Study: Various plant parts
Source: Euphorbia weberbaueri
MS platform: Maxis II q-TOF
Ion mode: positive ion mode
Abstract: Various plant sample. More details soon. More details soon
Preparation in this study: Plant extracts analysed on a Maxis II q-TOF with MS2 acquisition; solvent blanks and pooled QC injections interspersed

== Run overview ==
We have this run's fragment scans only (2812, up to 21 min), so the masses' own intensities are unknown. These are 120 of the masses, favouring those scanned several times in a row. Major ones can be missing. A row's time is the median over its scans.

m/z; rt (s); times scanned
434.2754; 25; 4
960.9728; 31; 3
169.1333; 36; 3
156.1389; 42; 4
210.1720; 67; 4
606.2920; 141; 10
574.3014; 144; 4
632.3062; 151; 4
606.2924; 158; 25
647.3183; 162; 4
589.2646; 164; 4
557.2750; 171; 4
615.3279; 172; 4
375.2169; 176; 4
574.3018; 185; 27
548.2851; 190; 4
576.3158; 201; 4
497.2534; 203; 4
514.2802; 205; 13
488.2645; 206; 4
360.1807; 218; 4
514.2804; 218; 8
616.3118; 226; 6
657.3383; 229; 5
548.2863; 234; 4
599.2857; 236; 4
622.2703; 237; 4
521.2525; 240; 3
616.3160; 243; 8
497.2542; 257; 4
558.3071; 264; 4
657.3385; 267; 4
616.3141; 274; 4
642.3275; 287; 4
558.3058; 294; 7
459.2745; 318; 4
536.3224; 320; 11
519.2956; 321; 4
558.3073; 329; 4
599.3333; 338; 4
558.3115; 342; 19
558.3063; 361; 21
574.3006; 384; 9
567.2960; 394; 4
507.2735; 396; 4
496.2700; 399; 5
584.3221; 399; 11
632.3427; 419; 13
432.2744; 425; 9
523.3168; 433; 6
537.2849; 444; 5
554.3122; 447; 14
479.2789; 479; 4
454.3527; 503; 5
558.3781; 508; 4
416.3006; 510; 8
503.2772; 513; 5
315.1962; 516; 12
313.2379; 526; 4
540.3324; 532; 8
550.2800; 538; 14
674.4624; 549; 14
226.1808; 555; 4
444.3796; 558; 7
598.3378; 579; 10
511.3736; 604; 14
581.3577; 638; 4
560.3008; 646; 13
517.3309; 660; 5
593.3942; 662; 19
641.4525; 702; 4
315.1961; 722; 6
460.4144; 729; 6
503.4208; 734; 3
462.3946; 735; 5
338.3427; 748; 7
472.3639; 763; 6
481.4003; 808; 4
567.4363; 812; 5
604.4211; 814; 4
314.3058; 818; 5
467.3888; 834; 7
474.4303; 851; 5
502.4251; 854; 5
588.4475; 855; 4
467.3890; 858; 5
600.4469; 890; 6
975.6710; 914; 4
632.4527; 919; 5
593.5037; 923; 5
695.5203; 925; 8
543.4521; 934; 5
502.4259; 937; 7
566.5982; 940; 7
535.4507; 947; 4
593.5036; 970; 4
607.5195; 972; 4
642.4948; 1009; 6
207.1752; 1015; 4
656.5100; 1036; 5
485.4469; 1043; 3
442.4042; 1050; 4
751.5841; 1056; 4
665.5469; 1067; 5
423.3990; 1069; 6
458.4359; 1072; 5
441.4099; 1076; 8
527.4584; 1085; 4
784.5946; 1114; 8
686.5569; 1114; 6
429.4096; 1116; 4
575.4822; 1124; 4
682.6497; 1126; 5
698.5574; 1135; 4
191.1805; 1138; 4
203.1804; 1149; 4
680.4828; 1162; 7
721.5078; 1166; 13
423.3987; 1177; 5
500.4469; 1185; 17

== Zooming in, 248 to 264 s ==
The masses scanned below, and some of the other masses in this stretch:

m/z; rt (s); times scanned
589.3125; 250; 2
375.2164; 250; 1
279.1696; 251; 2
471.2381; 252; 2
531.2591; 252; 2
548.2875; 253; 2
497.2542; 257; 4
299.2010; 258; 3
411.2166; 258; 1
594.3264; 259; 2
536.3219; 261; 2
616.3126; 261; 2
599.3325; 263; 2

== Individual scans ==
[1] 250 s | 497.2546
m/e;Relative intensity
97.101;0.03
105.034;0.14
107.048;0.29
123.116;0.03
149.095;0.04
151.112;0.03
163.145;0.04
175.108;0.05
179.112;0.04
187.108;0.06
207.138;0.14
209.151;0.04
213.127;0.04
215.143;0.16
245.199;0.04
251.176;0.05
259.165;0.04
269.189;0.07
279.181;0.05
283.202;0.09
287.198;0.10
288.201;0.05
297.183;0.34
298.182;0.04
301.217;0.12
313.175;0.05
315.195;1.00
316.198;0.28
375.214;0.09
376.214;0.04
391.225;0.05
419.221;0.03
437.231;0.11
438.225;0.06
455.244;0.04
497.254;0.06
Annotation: Composition C29H37O7+; not identified further.
Peaks: 105.034 = C7H5O+; 107.048 = C7H7O+; 149.095 = C10H13O+; 207.138 = C13H19O2+; 213.127 = C15H17O+; 215.143 = C15H19O+; 251.176 = C19H23+; 269.189 = C19H25O+; 279.181 = C13H27O6+; 283.202 = C20H27O+; 287.198 = C19H27O2+; 297.183 = C20H25O2+; 301.217 = C20H29O2+; 315.195 = C20H27O3+; 375.214 = C22H31O5+; 391.225 = C26H31O3+; 437.231 = C27H33O5+ loss of C2H4O2; 497.254 = C29H37O7+ precursor

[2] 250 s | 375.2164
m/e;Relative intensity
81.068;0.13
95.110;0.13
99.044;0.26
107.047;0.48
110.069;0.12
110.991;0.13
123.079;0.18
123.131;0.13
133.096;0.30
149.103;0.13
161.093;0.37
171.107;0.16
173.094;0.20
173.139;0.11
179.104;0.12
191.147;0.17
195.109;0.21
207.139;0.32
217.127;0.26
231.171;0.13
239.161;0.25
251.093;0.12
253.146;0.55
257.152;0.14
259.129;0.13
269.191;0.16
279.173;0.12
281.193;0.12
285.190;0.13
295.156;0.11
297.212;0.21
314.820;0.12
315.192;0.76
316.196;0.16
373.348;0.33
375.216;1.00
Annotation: Composition C22H31O5+; not identified further. This scan alone may not settle the call. Much of the strong signal is not assigned to this ion.

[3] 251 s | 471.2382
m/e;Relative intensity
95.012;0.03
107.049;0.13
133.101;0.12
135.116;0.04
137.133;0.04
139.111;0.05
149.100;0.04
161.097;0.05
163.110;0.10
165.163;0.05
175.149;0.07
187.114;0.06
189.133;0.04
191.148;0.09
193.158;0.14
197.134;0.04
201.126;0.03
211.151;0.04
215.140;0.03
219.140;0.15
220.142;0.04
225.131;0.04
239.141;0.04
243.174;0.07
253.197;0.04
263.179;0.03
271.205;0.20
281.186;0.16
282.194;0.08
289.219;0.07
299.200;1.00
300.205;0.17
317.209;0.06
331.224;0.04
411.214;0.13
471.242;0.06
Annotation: Ion formula probably C27H35O7+.
Peaks: 107.049 = C7H7O+; 133.101 = C10H13+; 139.111 = C9H15O+; 161.097 = C11H13O+; 163.110 = C11H15O+; 165.163 = C12H21+; 175.149 = C13H19+; 193.158 = C13H21O+; 197.134 = C15H17+; 219.140 = C14H19O2+; 239.141 = C17H19O+; 243.174 = C17H23O+; 253.197 = C19H25+; 271.205 = C19H27O+; 281.186 = C20H25O+; 289.219 = C19H29O2+; 299.200 = C20H27O2+; 317.209 = C20H29O3+; 331.224 = C21H31O3+; 411.214 = C25H31O5+ loss of C2H4O2

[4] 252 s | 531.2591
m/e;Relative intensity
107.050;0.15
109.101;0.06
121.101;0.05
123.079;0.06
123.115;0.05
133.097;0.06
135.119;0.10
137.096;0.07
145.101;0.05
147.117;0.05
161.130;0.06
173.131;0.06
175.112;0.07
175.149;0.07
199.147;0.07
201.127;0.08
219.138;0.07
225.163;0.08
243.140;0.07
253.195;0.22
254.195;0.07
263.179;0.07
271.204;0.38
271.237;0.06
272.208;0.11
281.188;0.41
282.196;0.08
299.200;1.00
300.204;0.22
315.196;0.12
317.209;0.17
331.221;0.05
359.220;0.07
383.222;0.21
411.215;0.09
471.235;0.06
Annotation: Ion formula probably C29H39O9+.
Peaks: 107.050 = C7H7O+; 109.101 = C8H13+; 121.101 = C9H13+; 123.079 = C8H11O+; 123.115 = C9H15+; 137.096 = C9H13O+; 145.101 = C11H13+; 147.117 = C11H15+; 161.130 = C12H17+; 173.131 = C13H17+; 175.112 = C12H15O+; 175.149 = C13H19+; 199.147 = C15H19+; 201.127 = C14H17O+; 219.138 = C14H19O2+; 225.163 = C17H21+; 253.195 = C19H25+; 263.179 = C20H23+; 271.204 = C19H27O+; 281.188 = C20H25O+; 299.200 = C20H27O2+; 315.196 = C20H27O3+; 317.209 = C20H29O3+; 359.220 = C22H31O4+; 383.222 = C24H31O4+; 411.215 = C25H31O5+; 471.235 = C27H35O7+ loss of C2H4O2

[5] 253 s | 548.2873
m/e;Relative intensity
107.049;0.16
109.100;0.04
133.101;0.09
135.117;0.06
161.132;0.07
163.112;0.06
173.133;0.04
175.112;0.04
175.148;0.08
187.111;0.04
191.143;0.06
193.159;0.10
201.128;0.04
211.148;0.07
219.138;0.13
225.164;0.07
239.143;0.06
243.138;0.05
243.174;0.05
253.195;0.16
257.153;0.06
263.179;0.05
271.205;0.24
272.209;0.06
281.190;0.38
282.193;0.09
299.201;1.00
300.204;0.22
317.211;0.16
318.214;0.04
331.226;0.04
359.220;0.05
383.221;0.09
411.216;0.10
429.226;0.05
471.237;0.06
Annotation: C29H42NO9+; most likely C29H38O9 as [M+NH4]+. No structure assigned. Class: Prenol lipids.
Peaks: 107.049 = C7H7O+; 109.100 = C8H13+; 133.101 = C10H13+; 135.117 = C10H15+; 161.132 = C12H17+; 163.112 = C11H15O+; 175.112 = C12H15O+; 175.148 = C13H19+; 187.111 = C13H15O+; 191.143 = C13H19O+; 193.159 = C13H21O+; 201.128 = C14H17O+; 211.148 = C16H19+; 219.138 = C14H19O2+; 225.164 = C17H21+; 239.143 = C17H19O+; 243.138 = C16H19O2+; 243.174 = C17H23O+; 253.195 = C19H25+; 257.153 = C17H21O2+; 263.179 = C20H23+; 271.205 = C19H27O+; 281.190 = C20H25O+; 299.201 = C20H27O2+; 317.211 = C20H29O3+; 359.220 = C22H31O4+; 383.221 = C24H31O4+; 411.216 = C25H31O5+; 429.226 = C25H33O6+; 471.237 = C27H35O7+ loss of C2H7NO2

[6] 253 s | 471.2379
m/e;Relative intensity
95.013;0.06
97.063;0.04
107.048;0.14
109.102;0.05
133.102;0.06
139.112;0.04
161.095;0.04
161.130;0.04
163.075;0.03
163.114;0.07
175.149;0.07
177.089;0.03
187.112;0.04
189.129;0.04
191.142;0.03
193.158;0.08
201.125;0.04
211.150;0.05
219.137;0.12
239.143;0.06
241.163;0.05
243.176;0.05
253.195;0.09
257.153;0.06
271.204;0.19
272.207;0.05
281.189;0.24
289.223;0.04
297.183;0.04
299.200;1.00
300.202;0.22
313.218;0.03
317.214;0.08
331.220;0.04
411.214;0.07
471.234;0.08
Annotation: Ion formula probably C27H35O7+.
Peaks: 95.013 = C5H3O2+; 97.063 = C6H9O+; 107.048 = C7H7O+; 109.102 = C8H13+; 133.102 = C10H13+; 161.095 = C11H13O+; 175.149 = C13H19+; 187.112 = C13H15O+; 189.129 = C13H17O+; 193.158 = C13H21O+; 201.125 = C14H17O+; 211.150 = C16H19+; 219.137 = C14H19O2+; 239.143 = C17H19O+; 243.176 = C17H23O+; 253.195 = C19H25+; 257.153 = C17H21O2+; 271.204 = C19H27O+; 281.189 = C20H25O+; 299.200 = C20H27O2+; 317.214 = C20H29O3+; 411.214 = C25H31O5+ loss of C2H4O2; 471.234 = C27H35O7+ precursor

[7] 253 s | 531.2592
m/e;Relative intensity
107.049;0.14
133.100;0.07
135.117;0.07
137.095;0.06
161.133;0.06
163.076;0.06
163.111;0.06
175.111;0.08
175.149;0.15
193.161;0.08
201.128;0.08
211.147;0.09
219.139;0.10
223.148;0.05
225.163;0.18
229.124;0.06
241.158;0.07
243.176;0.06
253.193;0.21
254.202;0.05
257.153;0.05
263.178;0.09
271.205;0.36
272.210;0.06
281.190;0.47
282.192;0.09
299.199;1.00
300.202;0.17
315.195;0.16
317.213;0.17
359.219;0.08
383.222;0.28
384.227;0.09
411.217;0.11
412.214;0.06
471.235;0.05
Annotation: Comes out with scan 5, and together they fit one molecule, C29H38O9, as [M+NH4]+ there and [M+H]+ here. The ion is then C29H39O9+.
Peaks: 107.049 = C7H7O+; 133.100 = C10H13+; 135.117 = C10H15+; 137.095 = C9H13O+; 161.133 = C12H17+; 163.076 = C10H11O2+; 163.111 = C11H15O+; 175.111 = C12H15O+; 175.149 = C13H19+; 201.128 = C14H17O+; 211.147 = C16H19+; 219.139 = C14H19O2+; 223.148 = C17H19+; 225.163 = C17H21+; 229.124 = C15H17O2+; 241.158 = C17H21O+; 243.176 = C17H23O+; 253.193 = C19H25+; 257.153 = C17H21O2+; 263.178 = C20H23+; 271.205 = C19H27O+; 281.190 = C20H25O+; 299.199 = C20H27O2+; 315.195 = C20H27O3+; 317.213 = C20H29O3+; 359.219 = C22H31O4+; 383.222 = C24H31O4+; 411.217 = C25H31O5+; 471.235 = C27H35O7+ loss of C2H4O2

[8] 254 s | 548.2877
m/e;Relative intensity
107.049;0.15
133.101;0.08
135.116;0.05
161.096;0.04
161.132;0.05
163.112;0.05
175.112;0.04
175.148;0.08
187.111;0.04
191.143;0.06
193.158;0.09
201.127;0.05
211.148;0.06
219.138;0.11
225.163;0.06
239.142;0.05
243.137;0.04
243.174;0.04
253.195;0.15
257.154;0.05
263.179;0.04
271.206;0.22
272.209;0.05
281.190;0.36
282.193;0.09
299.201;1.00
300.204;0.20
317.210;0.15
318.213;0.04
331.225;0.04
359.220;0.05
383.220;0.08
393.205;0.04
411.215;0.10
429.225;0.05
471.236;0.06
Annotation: C29H42NO9+; most likely C29H38O9 as [M+NH4]+. No structure assigned. Class: Prenol lipids.
Peaks: 107.049 = C7H7O+; 133.101 = C10H13+; 135.116 = C10H15+; 161.096 = C11H13O+; 161.132 = C12H17+; 163.112 = C11H15O+; 175.148 = C13H19+; 191.143 = C13H19O+; 193.158 = C13H21O+; 201.127 = C14H17O+; 211.148 = C16H19+; 219.138 = C14H19O2+; 225.163 = C17H21+; 239.142 = C17H19O+; 243.174 = C17H23O+; 253.195 = C19H25+; 257.154 = C17H21O2+; 263.179 = C20H23+; 271.206 = C19H27O+; 281.190 = C20H25O+; 299.201 = C20H27O2+; 317.210 = C20H29O3+; 359.220 = C22H31O4+; 383.220 = C24H31O4+; 411.215 = C25H31O5+; 429.225 = C25H33O6+; 471.236 = C27H35O7+ loss of C2H7NO2

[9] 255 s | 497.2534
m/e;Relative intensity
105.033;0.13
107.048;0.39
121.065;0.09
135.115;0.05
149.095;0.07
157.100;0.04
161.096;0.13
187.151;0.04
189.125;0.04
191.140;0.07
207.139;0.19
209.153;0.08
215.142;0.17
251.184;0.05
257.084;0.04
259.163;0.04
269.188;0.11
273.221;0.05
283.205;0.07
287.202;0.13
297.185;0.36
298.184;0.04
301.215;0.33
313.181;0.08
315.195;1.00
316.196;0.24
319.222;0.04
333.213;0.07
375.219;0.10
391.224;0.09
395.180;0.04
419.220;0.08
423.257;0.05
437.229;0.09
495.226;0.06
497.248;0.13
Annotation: Composition C29H37O7+; not identified further.
Peaks: 105.033 = C7H5O+; 107.048 = C7H7O+; 121.065 = C8H9O+; 149.095 = C10H13O+; 157.100 = C12H13+; 161.096 = C11H13O+; 189.125 = C13H17O+; 191.140 = C13H19O+; 207.139 = C13H19O2+; 209.153 = C13H21O2+; 215.142 = C15H19O+; 251.184 = C12H27O5+; 269.188 = C19H25O+; 273.221 = C19H29O+; 283.205 = C20H27O+; 287.202 = C19H27O2+; 297.185 = C20H25O2+; 301.215 = C20H29O2+; 313.181 = C20H25O3+; 315.195 = C20H27O3+; 375.219 = C22H31O5+; 391.224 = C26H31O3+; 395.180 = C24H27O5+; 419.220 = C27H31O4+ loss of C2H6O3; 437.229 = C27H33O5+ loss of C2H4O2; 497.248 = C29H37O7+ precursor

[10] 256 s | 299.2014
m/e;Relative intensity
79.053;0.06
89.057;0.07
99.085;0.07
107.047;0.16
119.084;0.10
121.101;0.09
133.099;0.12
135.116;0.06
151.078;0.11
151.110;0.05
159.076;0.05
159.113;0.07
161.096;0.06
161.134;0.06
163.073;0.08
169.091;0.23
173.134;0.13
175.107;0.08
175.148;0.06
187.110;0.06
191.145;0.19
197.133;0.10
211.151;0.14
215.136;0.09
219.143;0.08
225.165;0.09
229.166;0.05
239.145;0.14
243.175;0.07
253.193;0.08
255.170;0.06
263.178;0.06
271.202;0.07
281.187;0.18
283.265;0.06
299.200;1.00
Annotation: Ion formula probably C20H27O2+. Possibly formed in the source.
Peaks: 79.053 = C6H7+; 119.084 = C9H11+; 121.101 = C9H13+; 135.116 = C10H15+; 151.110 = C10H15O+; 161.096 = C11H13O+; 173.134 = C13H17+; 175.148 = C13H19+; 187.110 = C13H15O+; 191.145 = C13H19O+; 197.133 = C15H17+; 225.165 = C17H21+ loss of C3H6O2; 239.145 = C17H19O+ loss of C3H8O; 243.175 = C17H23O+ loss of C3H4O; 253.193 = C19H25+ loss of CH2O2; 263.178 = C20H23+ loss of 2 H2O; 271.202 = C19H27O+ loss of CO; 281.187 = C20H25O+ loss of H2O; 299.200 = C20H27O2+ precursor

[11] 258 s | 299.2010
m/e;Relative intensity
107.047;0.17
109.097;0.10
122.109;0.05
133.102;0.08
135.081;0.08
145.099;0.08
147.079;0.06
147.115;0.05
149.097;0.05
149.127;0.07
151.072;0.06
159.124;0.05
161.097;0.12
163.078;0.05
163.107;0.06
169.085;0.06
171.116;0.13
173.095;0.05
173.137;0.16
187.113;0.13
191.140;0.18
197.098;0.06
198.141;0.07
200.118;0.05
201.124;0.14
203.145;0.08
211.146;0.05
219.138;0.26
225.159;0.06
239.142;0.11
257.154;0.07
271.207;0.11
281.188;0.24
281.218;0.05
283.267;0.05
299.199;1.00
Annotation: Composition C20H27O2+; not identified further. Possibly formed in the source.
Peaks: 133.102 = C10H13+; 135.081 = C9H11O+; 145.099 = C11H13+; 147.079 = C10H11O+; 147.115 = C11H15+; 149.097 = C10H13O+; 161.097 = C11H13O+; 171.116 = C13H15+; 173.095 = C12H13O+; 187.113 = C13H15O+; 197.098 = C14H13O+; 203.145 = C14H19O+ loss of C6H8O; 211.146 = C16H19+ loss of C4H8O2; 219.138 = C14H19O2+ loss of C6H8; 239.142 = C17H19O+ loss of C3H8O; 257.154 = C17H21O2+ loss of C3H6; 271.207 = C19H27O+ loss of CO; 281.188 = C20H25O+ loss of H2O; 299.199 = C20H27O2+ precursor

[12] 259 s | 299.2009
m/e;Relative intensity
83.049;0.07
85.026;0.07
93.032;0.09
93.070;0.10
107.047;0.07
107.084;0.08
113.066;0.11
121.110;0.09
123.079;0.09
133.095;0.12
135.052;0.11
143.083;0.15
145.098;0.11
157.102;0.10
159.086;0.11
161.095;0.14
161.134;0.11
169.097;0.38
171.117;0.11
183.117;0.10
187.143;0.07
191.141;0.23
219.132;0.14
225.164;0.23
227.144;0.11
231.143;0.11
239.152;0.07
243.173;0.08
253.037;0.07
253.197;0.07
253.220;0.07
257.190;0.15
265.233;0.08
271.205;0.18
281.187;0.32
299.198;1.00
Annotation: Ion formula probably C20H27O2+. Possibly formed in the source.
Peaks: 83.049 = C5H7O+; 93.032 = C6H5O+; 93.070 = C7H9+; 107.084 = C8H11+; 123.079 = C8H11O+; 157.102 = C12H13+; 161.095 = C11H13O+; 161.134 = C12H17+; 171.117 = C13H15+; 183.117 = C14H15+; 191.141 = C13H19O+; 225.164 = C17H21+ loss of C3H6O2; 227.144 = C16H19O+ loss of C4H8O; 243.173 = C17H23O+ loss of C3H4O; 253.197 = C19H25+ loss of CH2O2; 257.190 = C18H25O+ loss of C2H2O; 271.205 = C19H27O+ loss of CO; 281.187 = C20H25O+ loss of H2O; 299.198 = C20H27O2+ precursor

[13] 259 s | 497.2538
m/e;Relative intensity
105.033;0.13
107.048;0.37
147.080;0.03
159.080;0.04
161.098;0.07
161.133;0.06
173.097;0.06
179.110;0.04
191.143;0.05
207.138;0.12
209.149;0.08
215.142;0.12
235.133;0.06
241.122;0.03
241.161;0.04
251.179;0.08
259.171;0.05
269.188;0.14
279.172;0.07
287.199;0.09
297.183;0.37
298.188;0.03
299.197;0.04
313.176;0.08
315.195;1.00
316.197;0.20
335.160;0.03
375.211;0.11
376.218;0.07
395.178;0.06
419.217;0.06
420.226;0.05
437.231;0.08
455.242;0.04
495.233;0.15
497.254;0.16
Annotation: Composition C29H37O7+; not identified further.
Peaks: 105.033 = C7H5O+; 107.048 = C7H7O+; 161.133 = C12H17+; 173.097 = C12H13O+; 191.143 = C13H19O+; 207.138 = C13H19O2+; 215.142 = C15H19O+; 235.133 = C14H19O3+; 251.179 = C19H23+; 259.171 = C17H23O2+; 269.188 = C19H25O+; 279.172 = C20H23O+; 287.199 = C19H27O2+; 297.183 = C20H25O2+; 313.176 = C20H25O3+; 315.195 = C20H27O3+; 419.217 = C27H31O4+ loss of C2H6O3; 437.231 = C27H33O5+ loss of C2H4O2; 455.242 = C27H35O6+ loss of C2H2O; 497.254 = C29H37O7+ precursor

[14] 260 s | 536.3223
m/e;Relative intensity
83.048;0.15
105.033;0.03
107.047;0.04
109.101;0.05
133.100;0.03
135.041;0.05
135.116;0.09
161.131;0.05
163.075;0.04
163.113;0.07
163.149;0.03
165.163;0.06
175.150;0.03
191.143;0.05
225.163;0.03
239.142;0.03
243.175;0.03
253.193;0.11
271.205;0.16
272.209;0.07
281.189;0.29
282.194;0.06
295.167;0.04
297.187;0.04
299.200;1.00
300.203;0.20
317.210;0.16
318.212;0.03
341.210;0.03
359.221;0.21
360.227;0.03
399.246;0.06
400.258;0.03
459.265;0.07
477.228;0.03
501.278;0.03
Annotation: C29H46NO8+; most likely C29H42O8 as [M+NH4]+. No structure assigned.
Peaks: 83.048 = C5H7O+; 107.047 = C7H7O+; 109.101 = C8H13+; 135.116 = C10H15+; 161.131 = C12H17+; 163.075 = C10H11O2+; 163.113 = C11H15O+; 165.163 = C12H21+; 191.143 = C13H19O+; 253.193 = C19H25+; 271.205 = C19H27O+; 281.189 = C20H25O+; 299.200 = C20H27O2+; 317.210 = C20H29O3+; 359.221 = C22H31O4+

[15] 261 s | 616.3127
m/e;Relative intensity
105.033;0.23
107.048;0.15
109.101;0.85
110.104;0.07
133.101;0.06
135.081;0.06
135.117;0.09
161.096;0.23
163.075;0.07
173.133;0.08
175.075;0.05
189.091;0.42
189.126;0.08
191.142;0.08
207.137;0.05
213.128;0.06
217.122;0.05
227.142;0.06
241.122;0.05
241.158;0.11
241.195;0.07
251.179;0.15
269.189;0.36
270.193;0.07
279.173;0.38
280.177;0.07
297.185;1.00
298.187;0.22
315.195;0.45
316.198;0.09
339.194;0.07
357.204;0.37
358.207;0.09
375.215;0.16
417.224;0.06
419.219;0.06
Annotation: C33H46NO10+; most likely C33H42O10 as [M+NH4]+. No structure assigned.
Peaks: 105.033 = C7H5O+; 107.048 = C7H7O+; 109.101 = C8H13+; 133.101 = C10H13+; 135.081 = C9H11O+; 135.117 = C10H15+; 161.096 = C11H13O+; 163.075 = C10H11O2+; 173.133 = C13H17+; 175.075 = C11H11O2+; 189.091 = C12H13O2+; 189.126 = C13H17O+; 191.142 = C13H19O+; 207.137 = C13H19O2+; 213.128 = C15H17O+; 217.122 = C14H17O2+; 227.142 = C16H19O+; 241.122 = C16H17O2+; 241.158 = C17H21O+; 241.195 = C18H25+; 251.179 = C19H23+; 269.189 = C19H25O+; 279.173 = C20H23O+; 297.185 = C20H25O2+; 315.195 = C20H27O3+; 339.194 = C22H27O3+; 357.204 = C22H29O4+; 375.215 = C22H31O5+; 417.224 = C24H33O6+; 419.219 = C27H31O4+

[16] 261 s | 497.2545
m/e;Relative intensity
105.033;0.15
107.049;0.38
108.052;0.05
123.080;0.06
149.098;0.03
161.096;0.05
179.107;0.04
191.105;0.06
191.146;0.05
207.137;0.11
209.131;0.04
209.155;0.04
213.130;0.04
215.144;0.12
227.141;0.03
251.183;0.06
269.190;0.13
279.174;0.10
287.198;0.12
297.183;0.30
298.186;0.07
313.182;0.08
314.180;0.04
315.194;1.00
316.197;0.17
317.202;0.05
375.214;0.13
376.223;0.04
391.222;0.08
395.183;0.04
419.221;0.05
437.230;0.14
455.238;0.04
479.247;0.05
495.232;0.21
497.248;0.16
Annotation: Composition C29H37O7+; not identified further.
Peaks: 105.033 = C7H5O+; 107.049 = C7H7O+; 123.080 = C8H11O+; 161.096 = C11H13O+; 191.105 = C12H15O2+; 207.137 = C13H19O2+; 209.155 = C13H21O2+; 215.144 = C15H19O+; 251.183 = C12H27O5+; 269.190 = C19H25O+; 279.174 = C20H23O+; 287.198 = C19H27O2+; 297.183 = C20H25O2+; 313.182 = C20H25O3+; 315.194 = C20H27O3+; 375.214 = C22H31O5+; 391.222 = C26H31O3+; 419.221 = C27H31O4+ loss of C2H6O3; 437.230 = C27H33O5+ loss of C2H4O2; 479.247 = C29H35O6+ loss of H2O; 497.248 = C29H37O7+ precursor

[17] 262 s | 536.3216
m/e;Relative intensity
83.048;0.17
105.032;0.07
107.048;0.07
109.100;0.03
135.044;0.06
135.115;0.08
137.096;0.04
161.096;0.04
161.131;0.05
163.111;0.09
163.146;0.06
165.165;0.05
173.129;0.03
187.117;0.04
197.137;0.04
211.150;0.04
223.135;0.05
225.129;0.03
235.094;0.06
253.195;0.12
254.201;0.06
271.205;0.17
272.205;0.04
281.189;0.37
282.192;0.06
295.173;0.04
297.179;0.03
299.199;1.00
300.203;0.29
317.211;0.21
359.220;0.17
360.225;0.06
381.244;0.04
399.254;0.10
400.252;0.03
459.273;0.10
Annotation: C29H46NO8+; most likely C29H42O8 as [M+NH4]+. No structure assigned.
Peaks: 83.048 = C5H7O+; 105.032 = C7H5O+; 107.048 = C7H7O+; 135.044 = C8H7O2+; 135.115 = C10H15+; 161.096 = C11H13O+; 161.131 = C12H17+; 163.111 = C11H15O+; 165.165 = C12H21+; 235.094 = C13H15O4+; 253.195 = C19H25+; 271.205 = C19H27O+; 281.189 = C20H25O+; 299.199 = C20H27O2+; 317.211 = C20H29O3+; 359.220 = C22H31O4+; 399.254 = C25H35O4+; 459.273 = C27H39O6+ loss of C2H7NO2

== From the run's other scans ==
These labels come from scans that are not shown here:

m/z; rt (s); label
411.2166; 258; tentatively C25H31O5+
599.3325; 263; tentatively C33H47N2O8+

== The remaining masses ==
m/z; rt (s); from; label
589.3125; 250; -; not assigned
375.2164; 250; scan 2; probably C22H31O5+ (the spectrum may be mixed)
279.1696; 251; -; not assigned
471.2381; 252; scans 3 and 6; tentatively C27H35O7+
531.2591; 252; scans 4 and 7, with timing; probably [M+H]+ of the molecule that gives 548.2875 (C29H38O9)
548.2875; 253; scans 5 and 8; probably C29H38O9 [M+NH4]+
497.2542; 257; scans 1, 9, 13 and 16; C29H37O7+
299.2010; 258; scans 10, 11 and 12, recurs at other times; tentatively C20H27O2+ (perhaps background, or a peak's tail)
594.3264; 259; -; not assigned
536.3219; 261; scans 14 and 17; probably C29H42O8 [M+NH4]+
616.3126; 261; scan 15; probably C33H42O10 [M+NH4]+

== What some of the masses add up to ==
- At 253 s, 2 masses probably come from one molecule, C29H38O9: 548.2875 [M+NH4]+ and 531.2591 [M+H]+.